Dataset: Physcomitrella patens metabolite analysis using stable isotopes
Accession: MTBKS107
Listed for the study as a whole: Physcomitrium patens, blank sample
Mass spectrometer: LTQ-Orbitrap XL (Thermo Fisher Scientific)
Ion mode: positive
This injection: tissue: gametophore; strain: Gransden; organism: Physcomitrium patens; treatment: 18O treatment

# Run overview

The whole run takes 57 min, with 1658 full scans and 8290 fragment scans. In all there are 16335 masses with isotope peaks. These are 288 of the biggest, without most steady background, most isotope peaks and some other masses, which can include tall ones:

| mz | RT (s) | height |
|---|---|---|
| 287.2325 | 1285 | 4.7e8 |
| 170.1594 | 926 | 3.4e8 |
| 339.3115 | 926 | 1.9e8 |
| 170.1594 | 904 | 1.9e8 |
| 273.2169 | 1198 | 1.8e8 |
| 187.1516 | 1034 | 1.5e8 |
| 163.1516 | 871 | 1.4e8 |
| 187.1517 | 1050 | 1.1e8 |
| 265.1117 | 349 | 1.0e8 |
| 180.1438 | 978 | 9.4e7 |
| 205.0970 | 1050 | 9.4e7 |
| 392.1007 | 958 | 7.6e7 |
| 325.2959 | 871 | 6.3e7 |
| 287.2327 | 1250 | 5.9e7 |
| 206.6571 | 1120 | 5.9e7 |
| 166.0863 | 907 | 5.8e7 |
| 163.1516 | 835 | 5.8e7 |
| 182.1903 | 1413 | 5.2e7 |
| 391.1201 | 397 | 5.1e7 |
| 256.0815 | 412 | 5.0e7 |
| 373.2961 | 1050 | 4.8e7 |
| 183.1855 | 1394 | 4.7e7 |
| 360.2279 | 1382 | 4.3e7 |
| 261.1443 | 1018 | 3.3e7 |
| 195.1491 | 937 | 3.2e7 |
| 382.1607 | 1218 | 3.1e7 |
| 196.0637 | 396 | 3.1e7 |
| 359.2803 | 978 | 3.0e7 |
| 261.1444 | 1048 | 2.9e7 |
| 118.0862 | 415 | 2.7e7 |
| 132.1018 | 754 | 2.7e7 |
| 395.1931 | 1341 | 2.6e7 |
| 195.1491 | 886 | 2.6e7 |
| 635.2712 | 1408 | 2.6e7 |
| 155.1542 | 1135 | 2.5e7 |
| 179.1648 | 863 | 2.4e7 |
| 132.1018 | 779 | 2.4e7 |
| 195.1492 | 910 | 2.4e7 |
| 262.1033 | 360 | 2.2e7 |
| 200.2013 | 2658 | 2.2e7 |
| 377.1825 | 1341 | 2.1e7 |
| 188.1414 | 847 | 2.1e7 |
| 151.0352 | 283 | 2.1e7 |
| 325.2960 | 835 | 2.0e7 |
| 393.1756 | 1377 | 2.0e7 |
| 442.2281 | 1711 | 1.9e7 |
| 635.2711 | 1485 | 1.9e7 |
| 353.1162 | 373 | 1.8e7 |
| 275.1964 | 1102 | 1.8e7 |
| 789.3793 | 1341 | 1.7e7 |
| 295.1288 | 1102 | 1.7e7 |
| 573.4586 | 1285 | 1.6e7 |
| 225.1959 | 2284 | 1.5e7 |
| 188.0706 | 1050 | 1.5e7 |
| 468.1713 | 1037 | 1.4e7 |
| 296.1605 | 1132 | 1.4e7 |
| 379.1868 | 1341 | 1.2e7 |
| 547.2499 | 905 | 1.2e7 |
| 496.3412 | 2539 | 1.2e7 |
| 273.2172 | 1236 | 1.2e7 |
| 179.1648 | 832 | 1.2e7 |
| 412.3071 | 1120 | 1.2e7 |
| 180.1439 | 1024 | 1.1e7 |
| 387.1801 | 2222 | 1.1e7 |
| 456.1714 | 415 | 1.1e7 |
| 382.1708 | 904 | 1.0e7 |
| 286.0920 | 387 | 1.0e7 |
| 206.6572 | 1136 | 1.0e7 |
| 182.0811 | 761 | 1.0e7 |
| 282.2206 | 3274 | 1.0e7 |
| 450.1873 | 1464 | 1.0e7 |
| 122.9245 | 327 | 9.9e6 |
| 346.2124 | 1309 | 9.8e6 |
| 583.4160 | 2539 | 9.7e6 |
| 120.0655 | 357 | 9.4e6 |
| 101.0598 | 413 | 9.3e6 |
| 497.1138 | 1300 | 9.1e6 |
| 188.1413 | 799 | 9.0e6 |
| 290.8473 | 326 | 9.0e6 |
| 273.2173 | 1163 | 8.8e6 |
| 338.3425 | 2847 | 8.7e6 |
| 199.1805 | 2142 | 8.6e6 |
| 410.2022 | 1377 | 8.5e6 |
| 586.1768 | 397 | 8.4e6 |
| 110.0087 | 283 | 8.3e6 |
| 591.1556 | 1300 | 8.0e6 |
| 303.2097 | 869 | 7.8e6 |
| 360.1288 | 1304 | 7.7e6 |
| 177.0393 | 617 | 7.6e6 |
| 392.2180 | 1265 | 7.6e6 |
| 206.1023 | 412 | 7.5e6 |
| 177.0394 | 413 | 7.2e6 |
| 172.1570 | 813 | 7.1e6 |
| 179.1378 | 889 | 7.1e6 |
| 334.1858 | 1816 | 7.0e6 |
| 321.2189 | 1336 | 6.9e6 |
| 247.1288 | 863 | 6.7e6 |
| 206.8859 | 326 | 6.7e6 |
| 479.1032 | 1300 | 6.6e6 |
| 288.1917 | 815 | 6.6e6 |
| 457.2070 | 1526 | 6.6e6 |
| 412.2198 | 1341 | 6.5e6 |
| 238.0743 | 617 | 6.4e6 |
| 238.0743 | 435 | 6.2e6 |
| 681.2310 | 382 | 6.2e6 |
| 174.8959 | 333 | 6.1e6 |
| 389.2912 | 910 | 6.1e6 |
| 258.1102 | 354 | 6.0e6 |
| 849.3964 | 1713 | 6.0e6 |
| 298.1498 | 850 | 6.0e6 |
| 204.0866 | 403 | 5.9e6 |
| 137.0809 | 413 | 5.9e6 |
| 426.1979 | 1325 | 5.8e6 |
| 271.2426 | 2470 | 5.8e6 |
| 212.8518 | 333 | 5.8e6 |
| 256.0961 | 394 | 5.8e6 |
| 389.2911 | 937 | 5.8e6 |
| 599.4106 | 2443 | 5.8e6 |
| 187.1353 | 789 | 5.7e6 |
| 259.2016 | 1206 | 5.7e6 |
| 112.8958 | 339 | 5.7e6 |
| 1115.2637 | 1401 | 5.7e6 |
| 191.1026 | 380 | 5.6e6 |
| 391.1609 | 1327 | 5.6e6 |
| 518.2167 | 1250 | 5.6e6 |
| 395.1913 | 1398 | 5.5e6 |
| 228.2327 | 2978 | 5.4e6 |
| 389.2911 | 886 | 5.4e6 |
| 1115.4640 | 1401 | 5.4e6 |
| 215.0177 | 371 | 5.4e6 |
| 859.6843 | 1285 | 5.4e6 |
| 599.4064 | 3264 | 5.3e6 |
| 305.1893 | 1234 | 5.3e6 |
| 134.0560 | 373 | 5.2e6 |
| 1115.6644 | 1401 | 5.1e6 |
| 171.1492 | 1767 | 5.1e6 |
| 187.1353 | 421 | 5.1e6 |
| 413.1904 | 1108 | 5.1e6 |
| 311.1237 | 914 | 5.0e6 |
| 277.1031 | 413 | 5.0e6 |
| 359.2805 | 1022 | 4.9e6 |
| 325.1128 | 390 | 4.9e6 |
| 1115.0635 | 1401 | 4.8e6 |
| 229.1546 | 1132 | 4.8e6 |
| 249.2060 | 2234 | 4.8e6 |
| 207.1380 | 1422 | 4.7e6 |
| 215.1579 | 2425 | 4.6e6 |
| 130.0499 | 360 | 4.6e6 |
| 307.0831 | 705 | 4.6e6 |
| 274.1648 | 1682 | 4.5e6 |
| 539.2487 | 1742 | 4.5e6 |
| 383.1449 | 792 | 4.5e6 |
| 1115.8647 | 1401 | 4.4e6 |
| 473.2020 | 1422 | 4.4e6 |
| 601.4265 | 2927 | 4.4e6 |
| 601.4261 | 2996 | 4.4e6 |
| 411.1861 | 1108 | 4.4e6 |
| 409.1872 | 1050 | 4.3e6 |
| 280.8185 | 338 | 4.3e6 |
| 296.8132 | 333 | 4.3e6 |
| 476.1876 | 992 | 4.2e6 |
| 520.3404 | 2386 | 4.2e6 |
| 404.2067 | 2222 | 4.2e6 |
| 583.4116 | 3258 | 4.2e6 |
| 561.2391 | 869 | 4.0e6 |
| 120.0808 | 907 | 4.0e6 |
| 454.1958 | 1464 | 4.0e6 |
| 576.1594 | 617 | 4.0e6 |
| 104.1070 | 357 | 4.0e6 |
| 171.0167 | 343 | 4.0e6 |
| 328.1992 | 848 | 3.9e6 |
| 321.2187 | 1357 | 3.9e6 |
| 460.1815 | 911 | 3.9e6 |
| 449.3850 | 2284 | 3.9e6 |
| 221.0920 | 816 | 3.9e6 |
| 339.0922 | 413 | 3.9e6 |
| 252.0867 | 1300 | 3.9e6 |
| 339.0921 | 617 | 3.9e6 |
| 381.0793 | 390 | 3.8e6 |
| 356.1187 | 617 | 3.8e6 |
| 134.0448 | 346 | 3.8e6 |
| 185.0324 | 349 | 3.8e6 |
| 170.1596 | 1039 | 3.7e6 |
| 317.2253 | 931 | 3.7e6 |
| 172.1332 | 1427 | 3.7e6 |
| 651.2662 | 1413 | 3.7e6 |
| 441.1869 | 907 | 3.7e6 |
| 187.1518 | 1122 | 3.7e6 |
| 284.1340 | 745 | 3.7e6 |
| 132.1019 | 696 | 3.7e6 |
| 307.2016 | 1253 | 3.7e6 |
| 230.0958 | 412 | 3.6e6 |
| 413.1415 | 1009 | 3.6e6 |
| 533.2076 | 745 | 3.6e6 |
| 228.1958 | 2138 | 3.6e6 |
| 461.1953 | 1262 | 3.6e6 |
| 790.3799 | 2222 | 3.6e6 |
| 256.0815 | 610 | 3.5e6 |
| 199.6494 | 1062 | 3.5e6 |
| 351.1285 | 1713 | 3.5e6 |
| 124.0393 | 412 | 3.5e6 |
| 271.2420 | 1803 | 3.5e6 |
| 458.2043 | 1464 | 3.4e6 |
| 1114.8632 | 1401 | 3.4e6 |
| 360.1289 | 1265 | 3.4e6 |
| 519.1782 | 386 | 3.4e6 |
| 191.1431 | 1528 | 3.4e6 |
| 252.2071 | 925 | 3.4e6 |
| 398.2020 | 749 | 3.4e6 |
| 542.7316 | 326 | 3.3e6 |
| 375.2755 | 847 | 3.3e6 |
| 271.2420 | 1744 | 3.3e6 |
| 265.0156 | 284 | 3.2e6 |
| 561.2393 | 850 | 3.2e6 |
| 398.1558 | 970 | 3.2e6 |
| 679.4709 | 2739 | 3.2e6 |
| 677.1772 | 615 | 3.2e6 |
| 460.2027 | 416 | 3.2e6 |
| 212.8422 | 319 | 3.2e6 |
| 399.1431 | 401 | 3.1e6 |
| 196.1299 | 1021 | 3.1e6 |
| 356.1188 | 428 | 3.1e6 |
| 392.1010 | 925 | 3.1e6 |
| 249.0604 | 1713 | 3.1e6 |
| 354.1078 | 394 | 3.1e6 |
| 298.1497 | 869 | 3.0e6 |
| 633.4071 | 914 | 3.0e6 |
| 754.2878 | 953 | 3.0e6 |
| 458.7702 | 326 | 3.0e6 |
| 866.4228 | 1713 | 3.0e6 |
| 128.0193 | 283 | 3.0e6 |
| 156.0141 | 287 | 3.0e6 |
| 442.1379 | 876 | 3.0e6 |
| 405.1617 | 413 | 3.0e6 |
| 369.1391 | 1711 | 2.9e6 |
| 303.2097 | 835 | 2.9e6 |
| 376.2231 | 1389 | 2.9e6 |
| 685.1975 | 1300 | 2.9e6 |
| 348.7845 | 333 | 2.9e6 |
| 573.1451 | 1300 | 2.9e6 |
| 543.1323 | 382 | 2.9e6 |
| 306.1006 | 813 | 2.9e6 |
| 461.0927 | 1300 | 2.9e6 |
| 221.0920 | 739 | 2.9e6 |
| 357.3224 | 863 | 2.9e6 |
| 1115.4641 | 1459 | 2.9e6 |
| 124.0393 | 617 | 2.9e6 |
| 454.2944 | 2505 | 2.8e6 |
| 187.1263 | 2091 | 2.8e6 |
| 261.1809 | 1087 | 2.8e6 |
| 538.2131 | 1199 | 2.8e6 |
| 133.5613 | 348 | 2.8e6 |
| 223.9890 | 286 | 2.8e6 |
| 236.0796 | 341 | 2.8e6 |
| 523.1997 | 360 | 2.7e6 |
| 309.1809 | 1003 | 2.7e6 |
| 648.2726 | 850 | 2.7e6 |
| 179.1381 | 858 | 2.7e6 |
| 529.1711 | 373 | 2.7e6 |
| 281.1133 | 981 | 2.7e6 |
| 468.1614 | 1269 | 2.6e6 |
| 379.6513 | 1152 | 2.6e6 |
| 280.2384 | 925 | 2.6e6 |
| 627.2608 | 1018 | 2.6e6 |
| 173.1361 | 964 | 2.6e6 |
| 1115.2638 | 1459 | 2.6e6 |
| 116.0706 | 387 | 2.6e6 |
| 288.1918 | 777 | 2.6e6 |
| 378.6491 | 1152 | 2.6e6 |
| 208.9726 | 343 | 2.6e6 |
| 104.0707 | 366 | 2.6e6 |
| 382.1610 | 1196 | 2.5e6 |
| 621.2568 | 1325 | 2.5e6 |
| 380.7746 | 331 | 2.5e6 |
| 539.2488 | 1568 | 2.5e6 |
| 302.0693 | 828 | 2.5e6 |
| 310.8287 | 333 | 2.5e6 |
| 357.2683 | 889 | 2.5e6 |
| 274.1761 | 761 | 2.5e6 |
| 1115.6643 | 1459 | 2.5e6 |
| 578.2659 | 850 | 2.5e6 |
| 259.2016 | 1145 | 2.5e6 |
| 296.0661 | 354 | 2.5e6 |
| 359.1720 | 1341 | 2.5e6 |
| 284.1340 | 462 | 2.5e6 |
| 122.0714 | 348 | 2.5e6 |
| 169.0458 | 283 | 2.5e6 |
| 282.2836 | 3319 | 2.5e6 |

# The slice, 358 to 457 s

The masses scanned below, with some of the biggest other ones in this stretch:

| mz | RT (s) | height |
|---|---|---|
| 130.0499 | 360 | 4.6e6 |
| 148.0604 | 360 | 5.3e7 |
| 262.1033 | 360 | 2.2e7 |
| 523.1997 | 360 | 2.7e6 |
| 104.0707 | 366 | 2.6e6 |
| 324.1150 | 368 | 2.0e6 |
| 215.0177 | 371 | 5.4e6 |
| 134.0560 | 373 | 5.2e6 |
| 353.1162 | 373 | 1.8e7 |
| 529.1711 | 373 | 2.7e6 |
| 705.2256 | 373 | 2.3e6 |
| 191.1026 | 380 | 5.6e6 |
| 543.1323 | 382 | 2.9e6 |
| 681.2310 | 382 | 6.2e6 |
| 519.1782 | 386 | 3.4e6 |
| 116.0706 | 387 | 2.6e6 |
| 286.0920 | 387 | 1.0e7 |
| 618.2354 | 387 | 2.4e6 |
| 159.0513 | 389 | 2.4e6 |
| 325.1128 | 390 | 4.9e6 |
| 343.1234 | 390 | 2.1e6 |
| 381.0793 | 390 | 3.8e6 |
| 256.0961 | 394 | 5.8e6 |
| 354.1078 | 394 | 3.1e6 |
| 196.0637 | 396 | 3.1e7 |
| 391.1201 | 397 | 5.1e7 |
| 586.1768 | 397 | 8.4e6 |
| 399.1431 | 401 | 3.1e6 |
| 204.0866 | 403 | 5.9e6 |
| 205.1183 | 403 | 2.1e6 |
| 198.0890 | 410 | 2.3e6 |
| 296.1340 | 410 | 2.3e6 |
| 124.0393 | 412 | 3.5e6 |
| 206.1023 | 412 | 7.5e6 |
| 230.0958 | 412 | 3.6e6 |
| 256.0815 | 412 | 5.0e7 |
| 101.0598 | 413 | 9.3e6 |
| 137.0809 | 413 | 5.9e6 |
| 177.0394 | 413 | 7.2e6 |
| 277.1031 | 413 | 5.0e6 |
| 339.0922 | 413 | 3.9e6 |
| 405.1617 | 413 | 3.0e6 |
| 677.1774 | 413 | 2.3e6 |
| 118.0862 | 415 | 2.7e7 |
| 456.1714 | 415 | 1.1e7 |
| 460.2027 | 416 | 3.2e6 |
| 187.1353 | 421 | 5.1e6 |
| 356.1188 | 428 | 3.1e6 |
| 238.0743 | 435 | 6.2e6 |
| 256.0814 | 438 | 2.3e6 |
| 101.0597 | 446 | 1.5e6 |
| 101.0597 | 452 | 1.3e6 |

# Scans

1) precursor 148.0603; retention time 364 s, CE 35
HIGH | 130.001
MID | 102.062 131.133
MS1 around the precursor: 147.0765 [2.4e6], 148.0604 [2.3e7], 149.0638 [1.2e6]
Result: Ion formula probably C5H10NO4+. A better scan would help confirm this. Much of the strong signal is not assigned to this ion.

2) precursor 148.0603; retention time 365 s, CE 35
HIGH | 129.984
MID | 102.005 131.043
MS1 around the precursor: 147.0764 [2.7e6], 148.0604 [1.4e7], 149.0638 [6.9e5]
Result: Ion formula probably C5H10NO4+. A better scan would help confirm this. Much of the strong signal is not assigned to this ion.

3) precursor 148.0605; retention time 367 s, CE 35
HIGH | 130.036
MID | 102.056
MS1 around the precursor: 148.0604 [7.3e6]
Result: Ion formula C5H10NO4+; adduct and structure open. Another ion of the same compound would help confirm this. Much of the strong signal is not assigned to this ion.

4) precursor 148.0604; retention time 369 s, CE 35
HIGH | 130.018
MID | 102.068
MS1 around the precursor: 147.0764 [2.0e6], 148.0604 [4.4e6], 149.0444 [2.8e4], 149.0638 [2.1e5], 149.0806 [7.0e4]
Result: Ion formula probably C5H10NO4+. A better scan would help confirm this. Much of the strong signal is not assigned to this ion.

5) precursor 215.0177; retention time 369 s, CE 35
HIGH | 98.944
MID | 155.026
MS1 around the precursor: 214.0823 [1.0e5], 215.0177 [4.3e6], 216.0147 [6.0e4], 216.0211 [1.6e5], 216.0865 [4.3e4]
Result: Likely inorganic or metal-containing ion.

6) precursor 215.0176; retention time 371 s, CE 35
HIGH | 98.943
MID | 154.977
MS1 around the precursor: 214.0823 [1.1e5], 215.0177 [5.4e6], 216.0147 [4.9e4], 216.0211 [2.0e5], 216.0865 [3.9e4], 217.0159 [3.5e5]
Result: Likely inorganic or metal-containing ion.

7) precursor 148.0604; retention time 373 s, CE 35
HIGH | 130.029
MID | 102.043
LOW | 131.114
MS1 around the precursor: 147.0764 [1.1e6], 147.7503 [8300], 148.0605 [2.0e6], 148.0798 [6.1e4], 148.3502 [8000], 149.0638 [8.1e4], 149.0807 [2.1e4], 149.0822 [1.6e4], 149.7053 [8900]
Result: Ion formula probably C5H10NO4+. A better scan would help confirm this. Much of the strong signal is not assigned to this ion.

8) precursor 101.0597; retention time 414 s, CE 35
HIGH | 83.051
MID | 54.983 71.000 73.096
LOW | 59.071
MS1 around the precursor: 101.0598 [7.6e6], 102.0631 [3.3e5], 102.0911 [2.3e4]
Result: Ion formula probably C5H9O2+.

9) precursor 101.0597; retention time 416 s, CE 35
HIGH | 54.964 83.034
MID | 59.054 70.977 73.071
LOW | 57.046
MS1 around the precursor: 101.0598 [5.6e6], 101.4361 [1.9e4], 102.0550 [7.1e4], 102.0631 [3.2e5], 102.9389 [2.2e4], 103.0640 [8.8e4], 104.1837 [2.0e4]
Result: Ion formula probably C5H9O2+. Much of the strong signal is not assigned to this ion.

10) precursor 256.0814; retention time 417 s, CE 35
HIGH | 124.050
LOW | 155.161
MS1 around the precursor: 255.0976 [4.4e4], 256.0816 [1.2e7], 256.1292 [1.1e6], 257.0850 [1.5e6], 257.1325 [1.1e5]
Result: Ion formula C11H14NO6+; adduct and structure open. A better scan would help confirm this. Much of the strong signal is not assigned to this ion.

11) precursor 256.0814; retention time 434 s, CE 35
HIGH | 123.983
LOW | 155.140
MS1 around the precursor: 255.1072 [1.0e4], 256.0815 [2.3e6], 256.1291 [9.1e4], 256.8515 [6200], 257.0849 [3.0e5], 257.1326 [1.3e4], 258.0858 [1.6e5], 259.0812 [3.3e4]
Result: Ion formula C11H14NO6+; adduct and structure open. A better scan would help confirm this. Much of the strong signal is not assigned to this ion.

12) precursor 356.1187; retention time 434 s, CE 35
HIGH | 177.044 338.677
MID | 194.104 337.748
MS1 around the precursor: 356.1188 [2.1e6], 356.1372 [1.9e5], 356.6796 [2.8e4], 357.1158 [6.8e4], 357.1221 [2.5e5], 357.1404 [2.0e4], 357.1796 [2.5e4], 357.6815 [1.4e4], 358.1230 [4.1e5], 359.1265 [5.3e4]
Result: Ion formula probably C12H22NO11+. Another ion of the same compound would help confirm this. Much of the strong signal is not assigned to this ion.

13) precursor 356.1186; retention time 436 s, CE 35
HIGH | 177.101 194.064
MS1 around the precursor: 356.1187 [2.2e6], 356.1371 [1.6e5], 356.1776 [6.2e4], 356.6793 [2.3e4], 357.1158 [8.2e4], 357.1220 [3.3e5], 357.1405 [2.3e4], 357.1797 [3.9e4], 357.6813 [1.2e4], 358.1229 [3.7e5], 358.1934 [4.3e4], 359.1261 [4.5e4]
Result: Ion formula probably C12H22NO11+. Another ion of the same compound would help confirm this.
Peaks:
194.064 C6H12NO6+

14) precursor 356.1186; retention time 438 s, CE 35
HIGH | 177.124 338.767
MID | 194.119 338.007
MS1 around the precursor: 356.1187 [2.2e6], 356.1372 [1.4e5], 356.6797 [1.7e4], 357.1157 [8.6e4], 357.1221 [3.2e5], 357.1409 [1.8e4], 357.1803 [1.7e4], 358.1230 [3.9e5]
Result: Ion formula probably C12H22NO11+. Another ion of the same compound would help confirm this. Much of the strong signal is not assigned to this ion.

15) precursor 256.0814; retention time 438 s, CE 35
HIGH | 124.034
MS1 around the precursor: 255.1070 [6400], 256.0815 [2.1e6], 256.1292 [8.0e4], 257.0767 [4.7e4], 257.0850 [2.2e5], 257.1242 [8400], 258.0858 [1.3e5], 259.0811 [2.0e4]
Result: Ion formula C11H14NO6+; adduct and structure open. A better scan would help confirm this. Much of the strong signal is not assigned to this ion.

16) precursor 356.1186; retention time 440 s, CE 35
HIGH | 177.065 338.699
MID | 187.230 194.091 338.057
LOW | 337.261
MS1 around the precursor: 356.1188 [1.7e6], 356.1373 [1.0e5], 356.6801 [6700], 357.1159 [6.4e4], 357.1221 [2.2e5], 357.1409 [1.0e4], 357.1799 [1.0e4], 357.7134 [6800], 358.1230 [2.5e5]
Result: Ion formula probably C12H22NO11+. Another ion of the same compound would help confirm this. Much of the strong signal is not assigned to this ion.

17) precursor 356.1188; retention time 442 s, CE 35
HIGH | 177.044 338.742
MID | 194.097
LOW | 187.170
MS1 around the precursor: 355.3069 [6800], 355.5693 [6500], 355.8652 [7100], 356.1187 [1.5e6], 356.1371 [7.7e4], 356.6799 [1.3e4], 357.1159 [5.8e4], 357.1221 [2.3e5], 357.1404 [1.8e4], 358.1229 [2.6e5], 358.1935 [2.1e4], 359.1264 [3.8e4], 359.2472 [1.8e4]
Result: Ion formula probably C12H22NO11+. Another ion of the same compound would help confirm this. Much of the strong signal is not assigned to this ion.

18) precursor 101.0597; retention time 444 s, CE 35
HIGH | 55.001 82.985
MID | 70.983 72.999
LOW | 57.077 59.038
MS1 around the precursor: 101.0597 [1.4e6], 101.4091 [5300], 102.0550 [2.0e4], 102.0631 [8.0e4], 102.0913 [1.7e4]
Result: Ion formula probably C5H9O2+. Much of the strong signal is not assigned to this ion.

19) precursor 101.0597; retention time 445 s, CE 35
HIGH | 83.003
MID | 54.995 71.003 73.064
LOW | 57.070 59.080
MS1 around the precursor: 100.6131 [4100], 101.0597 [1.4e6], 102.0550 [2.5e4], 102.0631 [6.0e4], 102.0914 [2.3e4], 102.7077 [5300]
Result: Ion formula probably C5H9O2+. Another ion of the same compound would help confirm this. Much of the strong signal is not assigned to this ion.

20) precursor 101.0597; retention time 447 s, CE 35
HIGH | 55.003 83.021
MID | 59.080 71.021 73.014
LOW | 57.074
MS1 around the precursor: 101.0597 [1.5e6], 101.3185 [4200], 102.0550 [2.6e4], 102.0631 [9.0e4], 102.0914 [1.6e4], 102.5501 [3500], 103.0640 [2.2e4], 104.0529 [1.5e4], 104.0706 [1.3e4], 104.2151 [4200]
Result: Ion formula probably C5H9O2+. Much of the strong signal is not assigned to this ion.

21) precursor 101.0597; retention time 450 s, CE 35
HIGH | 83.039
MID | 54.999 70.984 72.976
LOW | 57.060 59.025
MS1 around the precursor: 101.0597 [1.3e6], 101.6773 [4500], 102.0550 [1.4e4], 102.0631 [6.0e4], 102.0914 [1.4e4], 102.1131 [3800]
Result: Ion formula probably C5H9O2+. Much of the strong signal is not assigned to this ion.

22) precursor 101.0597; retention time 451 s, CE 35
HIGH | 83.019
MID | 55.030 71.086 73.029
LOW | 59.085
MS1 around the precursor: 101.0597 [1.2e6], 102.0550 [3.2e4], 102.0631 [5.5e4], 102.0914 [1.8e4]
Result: Ion formula probably C5H9O2+. Much of the strong signal is not assigned to this ion.

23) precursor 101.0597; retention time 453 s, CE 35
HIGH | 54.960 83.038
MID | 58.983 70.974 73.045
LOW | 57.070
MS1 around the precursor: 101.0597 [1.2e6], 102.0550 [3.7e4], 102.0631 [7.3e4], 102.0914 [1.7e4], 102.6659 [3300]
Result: Ion formula probably C5H9O2+. Another ion of the same compound would help confirm this. Much of the strong signal is not assigned to this ion.

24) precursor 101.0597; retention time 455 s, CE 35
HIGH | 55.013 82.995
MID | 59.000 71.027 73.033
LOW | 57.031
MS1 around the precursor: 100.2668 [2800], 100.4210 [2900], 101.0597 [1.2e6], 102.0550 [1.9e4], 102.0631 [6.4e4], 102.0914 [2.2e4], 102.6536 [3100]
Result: Ion formula probably C5H9O2+. Another ion of the same compound would help confirm this. Much of the strong signal is not assigned to this ion.

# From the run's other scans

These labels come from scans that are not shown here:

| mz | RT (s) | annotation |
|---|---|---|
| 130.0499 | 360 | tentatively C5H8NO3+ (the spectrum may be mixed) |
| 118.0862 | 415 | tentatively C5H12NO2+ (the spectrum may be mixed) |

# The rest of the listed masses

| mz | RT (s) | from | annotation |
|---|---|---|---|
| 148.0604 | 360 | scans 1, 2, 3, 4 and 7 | tentatively C5H10NO4+ (the spectrum may be mixed) |
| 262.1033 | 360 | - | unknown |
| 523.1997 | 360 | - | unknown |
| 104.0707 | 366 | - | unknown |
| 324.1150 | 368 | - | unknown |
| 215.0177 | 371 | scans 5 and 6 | probably an inorganic or metal-containing ion |
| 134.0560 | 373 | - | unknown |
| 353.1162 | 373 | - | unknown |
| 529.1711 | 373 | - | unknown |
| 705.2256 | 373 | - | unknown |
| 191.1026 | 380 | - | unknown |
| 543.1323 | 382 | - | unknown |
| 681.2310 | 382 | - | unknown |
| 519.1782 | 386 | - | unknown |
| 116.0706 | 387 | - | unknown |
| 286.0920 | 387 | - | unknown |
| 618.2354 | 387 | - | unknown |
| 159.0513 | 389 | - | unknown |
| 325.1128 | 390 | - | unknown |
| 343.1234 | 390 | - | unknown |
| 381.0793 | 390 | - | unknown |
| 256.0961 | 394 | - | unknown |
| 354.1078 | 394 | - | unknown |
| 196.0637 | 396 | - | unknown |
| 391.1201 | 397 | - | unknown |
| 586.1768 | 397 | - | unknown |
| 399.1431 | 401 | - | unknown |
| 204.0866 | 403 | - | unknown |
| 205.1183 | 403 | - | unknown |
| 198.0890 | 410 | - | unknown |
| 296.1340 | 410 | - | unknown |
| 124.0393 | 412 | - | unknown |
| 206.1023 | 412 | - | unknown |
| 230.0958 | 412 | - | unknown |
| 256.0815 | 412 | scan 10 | probably C11H14NO6+ (the spectrum may be mixed) |
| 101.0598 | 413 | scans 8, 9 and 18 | tentatively C5H9O2+ |
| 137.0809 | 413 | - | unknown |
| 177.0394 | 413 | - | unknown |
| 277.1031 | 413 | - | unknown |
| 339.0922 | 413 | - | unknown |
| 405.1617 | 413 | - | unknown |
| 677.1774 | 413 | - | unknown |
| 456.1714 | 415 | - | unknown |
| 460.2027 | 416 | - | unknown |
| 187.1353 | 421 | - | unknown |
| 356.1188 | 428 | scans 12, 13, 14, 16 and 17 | tentatively C12H22NO11+ (the spectrum may be mixed) |
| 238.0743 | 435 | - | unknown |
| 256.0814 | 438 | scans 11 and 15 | probably C11H14NO6+ (the spectrum may be mixed) |
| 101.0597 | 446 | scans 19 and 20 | tentatively C5H9O2+ (the spectrum may be mixed) |
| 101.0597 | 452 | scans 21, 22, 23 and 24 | tentatively C5H9O2+ (the spectrum may be mixed) |